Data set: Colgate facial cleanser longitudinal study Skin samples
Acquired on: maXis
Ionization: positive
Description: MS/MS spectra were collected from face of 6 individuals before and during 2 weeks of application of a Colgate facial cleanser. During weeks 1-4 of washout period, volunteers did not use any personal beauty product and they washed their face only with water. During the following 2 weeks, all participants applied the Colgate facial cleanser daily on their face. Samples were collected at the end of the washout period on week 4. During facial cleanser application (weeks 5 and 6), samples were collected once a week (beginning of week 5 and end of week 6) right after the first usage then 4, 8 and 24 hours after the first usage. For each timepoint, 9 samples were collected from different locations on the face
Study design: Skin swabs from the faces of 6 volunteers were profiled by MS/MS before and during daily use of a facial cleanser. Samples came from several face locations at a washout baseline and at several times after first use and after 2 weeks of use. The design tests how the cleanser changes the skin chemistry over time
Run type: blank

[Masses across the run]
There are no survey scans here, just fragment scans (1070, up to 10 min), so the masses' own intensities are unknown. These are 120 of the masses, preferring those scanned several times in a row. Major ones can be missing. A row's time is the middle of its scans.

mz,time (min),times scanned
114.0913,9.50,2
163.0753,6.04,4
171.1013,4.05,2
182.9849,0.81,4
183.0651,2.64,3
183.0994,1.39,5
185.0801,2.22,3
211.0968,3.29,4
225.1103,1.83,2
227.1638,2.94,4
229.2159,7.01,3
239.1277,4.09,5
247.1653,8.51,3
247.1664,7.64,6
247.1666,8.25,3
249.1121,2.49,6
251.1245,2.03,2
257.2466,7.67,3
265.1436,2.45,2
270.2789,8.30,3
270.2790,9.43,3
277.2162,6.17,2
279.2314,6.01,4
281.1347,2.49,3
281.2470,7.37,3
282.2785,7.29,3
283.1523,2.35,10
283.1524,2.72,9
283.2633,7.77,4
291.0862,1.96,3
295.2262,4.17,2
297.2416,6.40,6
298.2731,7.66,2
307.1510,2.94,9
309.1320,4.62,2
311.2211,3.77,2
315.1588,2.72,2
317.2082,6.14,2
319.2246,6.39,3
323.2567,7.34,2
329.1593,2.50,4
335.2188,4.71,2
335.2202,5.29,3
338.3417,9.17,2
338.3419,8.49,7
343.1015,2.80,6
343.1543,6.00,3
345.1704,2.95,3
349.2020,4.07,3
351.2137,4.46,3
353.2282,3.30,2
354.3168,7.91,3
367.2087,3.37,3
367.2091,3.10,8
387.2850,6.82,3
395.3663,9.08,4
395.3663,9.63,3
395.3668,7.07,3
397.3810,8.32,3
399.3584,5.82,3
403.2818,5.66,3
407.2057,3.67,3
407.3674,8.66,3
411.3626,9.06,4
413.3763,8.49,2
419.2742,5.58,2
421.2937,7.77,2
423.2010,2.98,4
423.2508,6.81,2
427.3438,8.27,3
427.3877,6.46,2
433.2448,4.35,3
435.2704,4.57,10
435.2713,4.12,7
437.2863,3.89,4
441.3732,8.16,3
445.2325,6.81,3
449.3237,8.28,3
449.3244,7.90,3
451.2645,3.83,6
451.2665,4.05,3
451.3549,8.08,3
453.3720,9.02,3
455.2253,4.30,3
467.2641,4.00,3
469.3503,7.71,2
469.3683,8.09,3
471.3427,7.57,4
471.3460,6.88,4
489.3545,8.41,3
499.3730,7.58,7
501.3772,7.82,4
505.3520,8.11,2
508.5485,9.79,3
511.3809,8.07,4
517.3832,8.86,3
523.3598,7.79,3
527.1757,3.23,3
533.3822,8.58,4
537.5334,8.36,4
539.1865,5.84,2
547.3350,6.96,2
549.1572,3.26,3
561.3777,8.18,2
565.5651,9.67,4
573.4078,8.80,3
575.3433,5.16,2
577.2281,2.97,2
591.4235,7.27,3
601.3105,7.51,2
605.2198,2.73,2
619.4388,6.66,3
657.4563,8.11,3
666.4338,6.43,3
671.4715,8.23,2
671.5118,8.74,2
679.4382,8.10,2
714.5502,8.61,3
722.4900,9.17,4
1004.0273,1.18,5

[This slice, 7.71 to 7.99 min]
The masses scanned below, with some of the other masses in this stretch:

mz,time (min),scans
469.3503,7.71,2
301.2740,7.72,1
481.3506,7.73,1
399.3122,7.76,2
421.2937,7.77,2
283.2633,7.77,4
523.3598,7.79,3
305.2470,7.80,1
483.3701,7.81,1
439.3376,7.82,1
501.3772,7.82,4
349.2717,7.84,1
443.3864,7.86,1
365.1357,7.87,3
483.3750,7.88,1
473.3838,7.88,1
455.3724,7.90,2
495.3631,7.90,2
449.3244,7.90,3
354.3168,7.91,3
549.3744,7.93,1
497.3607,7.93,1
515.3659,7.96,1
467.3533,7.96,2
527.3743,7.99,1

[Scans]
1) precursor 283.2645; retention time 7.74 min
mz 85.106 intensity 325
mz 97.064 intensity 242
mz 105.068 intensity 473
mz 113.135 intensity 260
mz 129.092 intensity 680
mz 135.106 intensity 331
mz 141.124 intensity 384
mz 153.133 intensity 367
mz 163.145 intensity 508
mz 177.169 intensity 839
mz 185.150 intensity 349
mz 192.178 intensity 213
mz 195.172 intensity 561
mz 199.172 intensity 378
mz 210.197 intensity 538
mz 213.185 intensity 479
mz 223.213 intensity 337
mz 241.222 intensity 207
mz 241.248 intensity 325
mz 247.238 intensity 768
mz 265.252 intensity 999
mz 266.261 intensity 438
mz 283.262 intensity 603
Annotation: Likely formula C18H34O2 ([M+H]+, ion C18H35O2+). Some main peaks are unassigned, so the spectrum may be mixed.

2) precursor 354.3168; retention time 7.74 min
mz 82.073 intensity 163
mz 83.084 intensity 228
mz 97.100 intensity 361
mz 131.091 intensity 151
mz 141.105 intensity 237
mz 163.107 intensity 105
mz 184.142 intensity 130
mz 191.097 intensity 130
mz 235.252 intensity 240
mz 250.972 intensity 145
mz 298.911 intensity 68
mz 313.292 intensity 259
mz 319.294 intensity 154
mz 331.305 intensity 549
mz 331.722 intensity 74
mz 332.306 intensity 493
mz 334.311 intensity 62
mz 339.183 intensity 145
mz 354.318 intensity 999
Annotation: Losses from the precursor: HF to 334.311. Fragments with one fitting formula: 97.100 C7H13+. Formula: undetermined. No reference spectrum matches.

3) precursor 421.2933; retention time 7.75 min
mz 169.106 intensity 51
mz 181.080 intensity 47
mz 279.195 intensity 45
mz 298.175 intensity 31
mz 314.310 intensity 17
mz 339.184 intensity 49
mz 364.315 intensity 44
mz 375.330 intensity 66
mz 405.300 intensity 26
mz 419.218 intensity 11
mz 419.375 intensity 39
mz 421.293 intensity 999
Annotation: The ion is C23H42NaO5+. Another ion of the same compound would help confirm this.

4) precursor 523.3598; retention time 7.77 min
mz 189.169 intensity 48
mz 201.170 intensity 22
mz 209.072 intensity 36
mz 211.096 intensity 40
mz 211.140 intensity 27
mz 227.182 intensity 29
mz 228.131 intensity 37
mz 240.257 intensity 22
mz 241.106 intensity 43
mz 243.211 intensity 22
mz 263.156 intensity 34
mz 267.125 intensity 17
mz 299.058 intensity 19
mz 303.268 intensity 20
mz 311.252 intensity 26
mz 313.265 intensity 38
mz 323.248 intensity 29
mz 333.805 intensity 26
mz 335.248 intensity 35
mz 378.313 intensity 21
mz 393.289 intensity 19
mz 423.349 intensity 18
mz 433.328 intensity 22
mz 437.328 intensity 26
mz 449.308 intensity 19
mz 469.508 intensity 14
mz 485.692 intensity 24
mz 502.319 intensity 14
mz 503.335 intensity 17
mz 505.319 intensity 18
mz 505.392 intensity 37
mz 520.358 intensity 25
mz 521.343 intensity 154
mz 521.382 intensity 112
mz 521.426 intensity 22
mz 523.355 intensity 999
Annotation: Tentative composition C28H52NaO7+. A better scan would help confirm this.

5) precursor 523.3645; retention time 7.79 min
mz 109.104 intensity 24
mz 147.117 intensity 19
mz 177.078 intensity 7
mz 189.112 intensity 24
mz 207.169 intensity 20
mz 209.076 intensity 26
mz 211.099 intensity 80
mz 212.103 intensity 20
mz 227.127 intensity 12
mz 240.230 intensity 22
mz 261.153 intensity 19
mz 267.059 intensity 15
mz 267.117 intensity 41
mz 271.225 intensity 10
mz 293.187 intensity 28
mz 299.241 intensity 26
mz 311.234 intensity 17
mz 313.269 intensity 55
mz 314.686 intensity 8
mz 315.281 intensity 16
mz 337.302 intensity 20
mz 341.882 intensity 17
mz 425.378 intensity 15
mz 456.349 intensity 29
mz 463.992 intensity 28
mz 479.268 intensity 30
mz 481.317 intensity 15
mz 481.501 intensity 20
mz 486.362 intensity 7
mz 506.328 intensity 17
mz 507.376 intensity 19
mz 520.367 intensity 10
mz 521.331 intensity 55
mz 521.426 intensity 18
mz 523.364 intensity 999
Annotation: Losses from the precursor: C3H6 to 481.317. Fragments with one fitting formula: 147.117 C11H15+. Formula: undetermined. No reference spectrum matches.

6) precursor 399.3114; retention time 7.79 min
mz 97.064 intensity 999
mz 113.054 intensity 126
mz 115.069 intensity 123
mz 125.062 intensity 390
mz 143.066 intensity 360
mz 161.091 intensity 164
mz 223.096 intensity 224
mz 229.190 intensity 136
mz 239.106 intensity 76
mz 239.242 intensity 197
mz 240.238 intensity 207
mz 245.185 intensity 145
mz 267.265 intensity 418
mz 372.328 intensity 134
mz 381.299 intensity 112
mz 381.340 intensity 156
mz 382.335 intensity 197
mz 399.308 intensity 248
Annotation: Tentative composition C23H43O5+. A better scan would help confirm this. Some main peaks are unassigned, so the spectrum may be mixed.

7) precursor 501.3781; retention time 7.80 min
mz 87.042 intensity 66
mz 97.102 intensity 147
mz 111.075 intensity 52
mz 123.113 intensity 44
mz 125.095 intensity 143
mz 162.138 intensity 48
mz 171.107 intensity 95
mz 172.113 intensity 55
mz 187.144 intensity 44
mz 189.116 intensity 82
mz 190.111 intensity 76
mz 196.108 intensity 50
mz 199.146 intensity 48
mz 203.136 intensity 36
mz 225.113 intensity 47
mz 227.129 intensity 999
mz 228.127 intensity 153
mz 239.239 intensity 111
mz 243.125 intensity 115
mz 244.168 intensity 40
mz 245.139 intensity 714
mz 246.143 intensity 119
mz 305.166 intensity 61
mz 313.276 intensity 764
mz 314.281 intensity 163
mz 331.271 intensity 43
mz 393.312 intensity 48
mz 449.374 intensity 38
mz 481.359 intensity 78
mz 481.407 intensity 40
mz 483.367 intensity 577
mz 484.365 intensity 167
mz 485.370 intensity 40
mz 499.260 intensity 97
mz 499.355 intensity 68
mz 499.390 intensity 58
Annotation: Tentative composition C28H53O7+.
Peak assignments: 97.102 = C7H13+; 125.095 = C8H13O+; 225.113 = C12H17O4+; 227.129 = C12H19O4+; 245.139 = C12H21O5+; 483.367 = C28H51O6+

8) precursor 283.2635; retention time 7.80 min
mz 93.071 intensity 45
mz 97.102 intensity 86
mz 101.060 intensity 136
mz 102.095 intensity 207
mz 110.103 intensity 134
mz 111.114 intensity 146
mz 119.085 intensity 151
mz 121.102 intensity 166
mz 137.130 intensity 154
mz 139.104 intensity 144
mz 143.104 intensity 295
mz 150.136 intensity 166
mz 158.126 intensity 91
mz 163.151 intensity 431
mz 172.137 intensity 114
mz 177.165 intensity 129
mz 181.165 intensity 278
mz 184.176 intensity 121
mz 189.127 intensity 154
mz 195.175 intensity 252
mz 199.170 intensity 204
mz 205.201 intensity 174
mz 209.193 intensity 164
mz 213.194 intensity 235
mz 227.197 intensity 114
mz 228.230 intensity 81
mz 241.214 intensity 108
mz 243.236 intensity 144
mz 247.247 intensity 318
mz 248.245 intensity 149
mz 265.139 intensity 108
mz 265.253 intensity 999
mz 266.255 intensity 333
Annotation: Losses from the precursor: H2O to 265.253. Fragments with one fitting formula: 97.102 C7H13+. Formula: undetermined. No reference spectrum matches.

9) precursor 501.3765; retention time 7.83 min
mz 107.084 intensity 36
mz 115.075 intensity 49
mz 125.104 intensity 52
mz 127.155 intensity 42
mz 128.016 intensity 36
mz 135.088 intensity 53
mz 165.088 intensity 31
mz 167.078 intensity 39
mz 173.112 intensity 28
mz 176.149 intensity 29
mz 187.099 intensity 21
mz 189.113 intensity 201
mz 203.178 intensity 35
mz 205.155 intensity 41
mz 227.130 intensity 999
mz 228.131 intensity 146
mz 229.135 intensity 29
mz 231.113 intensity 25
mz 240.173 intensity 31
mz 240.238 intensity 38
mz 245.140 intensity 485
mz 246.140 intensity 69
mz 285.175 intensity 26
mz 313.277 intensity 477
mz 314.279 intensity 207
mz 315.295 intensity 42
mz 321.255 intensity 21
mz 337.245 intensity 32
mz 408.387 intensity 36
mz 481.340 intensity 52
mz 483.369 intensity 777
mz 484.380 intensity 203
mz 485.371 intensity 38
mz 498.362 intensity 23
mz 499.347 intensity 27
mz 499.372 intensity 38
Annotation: The ion is C28H53O7+. Another ion of the same compound would help confirm this.

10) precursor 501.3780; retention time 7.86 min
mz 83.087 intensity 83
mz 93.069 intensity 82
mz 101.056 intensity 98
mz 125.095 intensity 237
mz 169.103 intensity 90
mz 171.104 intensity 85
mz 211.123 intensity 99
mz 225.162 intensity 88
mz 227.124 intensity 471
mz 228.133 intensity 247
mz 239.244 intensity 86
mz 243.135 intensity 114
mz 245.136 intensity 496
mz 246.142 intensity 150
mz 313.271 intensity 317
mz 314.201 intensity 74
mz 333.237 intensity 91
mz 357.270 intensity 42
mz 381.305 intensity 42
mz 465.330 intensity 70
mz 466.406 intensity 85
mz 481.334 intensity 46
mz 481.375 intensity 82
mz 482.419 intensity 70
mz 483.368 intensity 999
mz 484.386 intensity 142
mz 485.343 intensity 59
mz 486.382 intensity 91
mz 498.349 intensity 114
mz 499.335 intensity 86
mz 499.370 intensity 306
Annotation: Tentative composition C28H53O7+. Another ion of the same compound would help confirm this.
Peak assignments: 93.069 = C7H9+; 225.162 = C17H21+; 245.136 = C12H21O5+; 313.271 = C19H37O3+; 483.368 = C28H51O6+; 485.343 = C27H49O7+

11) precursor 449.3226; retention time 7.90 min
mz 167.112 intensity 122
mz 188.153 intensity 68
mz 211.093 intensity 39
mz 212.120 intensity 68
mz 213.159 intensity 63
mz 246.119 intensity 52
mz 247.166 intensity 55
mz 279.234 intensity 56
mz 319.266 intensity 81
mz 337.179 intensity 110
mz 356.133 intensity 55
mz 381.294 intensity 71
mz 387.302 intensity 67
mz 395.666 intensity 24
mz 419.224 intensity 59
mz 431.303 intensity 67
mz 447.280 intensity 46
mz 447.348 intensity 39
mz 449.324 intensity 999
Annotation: Tentative composition C27H45O5+. A better scan would help confirm this.

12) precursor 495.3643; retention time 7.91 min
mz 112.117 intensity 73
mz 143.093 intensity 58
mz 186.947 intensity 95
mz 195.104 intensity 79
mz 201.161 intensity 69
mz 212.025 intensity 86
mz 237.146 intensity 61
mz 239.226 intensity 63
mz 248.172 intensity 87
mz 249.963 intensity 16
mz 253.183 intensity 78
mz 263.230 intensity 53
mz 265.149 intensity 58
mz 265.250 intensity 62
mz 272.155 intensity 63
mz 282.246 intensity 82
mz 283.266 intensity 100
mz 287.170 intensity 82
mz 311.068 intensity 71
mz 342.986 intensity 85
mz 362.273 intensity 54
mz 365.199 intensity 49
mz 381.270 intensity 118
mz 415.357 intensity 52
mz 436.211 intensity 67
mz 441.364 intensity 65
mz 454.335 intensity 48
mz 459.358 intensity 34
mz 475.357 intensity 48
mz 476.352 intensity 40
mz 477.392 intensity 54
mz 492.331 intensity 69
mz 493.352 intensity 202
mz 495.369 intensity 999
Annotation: The ion is C27H52NaO6+. Another ion of the same compound would help confirm this.

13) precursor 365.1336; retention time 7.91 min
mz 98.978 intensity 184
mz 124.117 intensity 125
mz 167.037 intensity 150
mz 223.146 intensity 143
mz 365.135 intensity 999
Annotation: Tentative composition C20H22NaO5+. A better scan would help confirm this.

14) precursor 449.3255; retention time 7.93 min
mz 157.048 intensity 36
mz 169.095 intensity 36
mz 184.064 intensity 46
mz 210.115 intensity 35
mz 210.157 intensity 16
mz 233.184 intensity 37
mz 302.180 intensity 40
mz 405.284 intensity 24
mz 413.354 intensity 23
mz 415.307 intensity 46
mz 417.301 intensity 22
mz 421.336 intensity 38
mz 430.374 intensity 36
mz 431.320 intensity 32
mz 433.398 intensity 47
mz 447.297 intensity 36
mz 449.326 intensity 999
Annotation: Tentative composition C27H45O5+. A better scan would help confirm this.

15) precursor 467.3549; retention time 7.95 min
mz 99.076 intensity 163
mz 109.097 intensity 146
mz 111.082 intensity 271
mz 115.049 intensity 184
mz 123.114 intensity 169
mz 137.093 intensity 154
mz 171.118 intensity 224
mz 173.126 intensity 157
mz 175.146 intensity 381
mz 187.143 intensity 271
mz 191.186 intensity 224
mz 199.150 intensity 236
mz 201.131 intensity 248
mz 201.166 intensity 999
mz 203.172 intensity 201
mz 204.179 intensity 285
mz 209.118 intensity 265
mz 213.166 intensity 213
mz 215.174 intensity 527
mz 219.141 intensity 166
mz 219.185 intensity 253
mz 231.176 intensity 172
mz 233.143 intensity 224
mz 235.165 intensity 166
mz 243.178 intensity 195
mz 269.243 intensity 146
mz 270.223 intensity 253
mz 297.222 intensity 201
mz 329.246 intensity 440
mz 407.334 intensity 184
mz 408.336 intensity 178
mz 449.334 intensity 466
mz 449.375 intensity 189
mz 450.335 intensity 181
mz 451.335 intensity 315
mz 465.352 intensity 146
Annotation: Tentative composition C31H47O3+. A better scan would help confirm this. Some main peaks are unassigned, so the spectrum may be mixed.

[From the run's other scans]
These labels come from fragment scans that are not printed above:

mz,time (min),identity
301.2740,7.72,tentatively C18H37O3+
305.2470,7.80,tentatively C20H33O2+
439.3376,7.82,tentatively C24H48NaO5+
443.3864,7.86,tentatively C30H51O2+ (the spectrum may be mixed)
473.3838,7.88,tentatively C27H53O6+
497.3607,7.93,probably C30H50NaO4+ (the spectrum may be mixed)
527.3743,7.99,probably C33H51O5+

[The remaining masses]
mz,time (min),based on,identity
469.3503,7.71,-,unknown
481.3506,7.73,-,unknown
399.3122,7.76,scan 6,tentatively C23H43O5+ (the spectrum may be mixed)
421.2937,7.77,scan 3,probably C23H42NaO5+
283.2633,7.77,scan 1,probably C18H34O2 [M+H]+ (the spectrum may be mixed)
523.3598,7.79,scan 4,tentatively C28H52NaO7+
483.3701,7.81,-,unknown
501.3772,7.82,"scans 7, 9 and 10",tentatively C28H53O7+
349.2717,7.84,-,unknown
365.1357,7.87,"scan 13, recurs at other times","tentatively C20H22NaO5+ (perhaps background, or a peak's tail)"
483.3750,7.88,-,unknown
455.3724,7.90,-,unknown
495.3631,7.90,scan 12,probably C27H52NaO6+
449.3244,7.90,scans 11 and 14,tentatively C27H45O5+
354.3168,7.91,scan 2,unknown
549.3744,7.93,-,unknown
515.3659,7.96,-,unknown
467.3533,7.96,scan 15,tentatively C31H47O3+ (the spectrum may be mixed)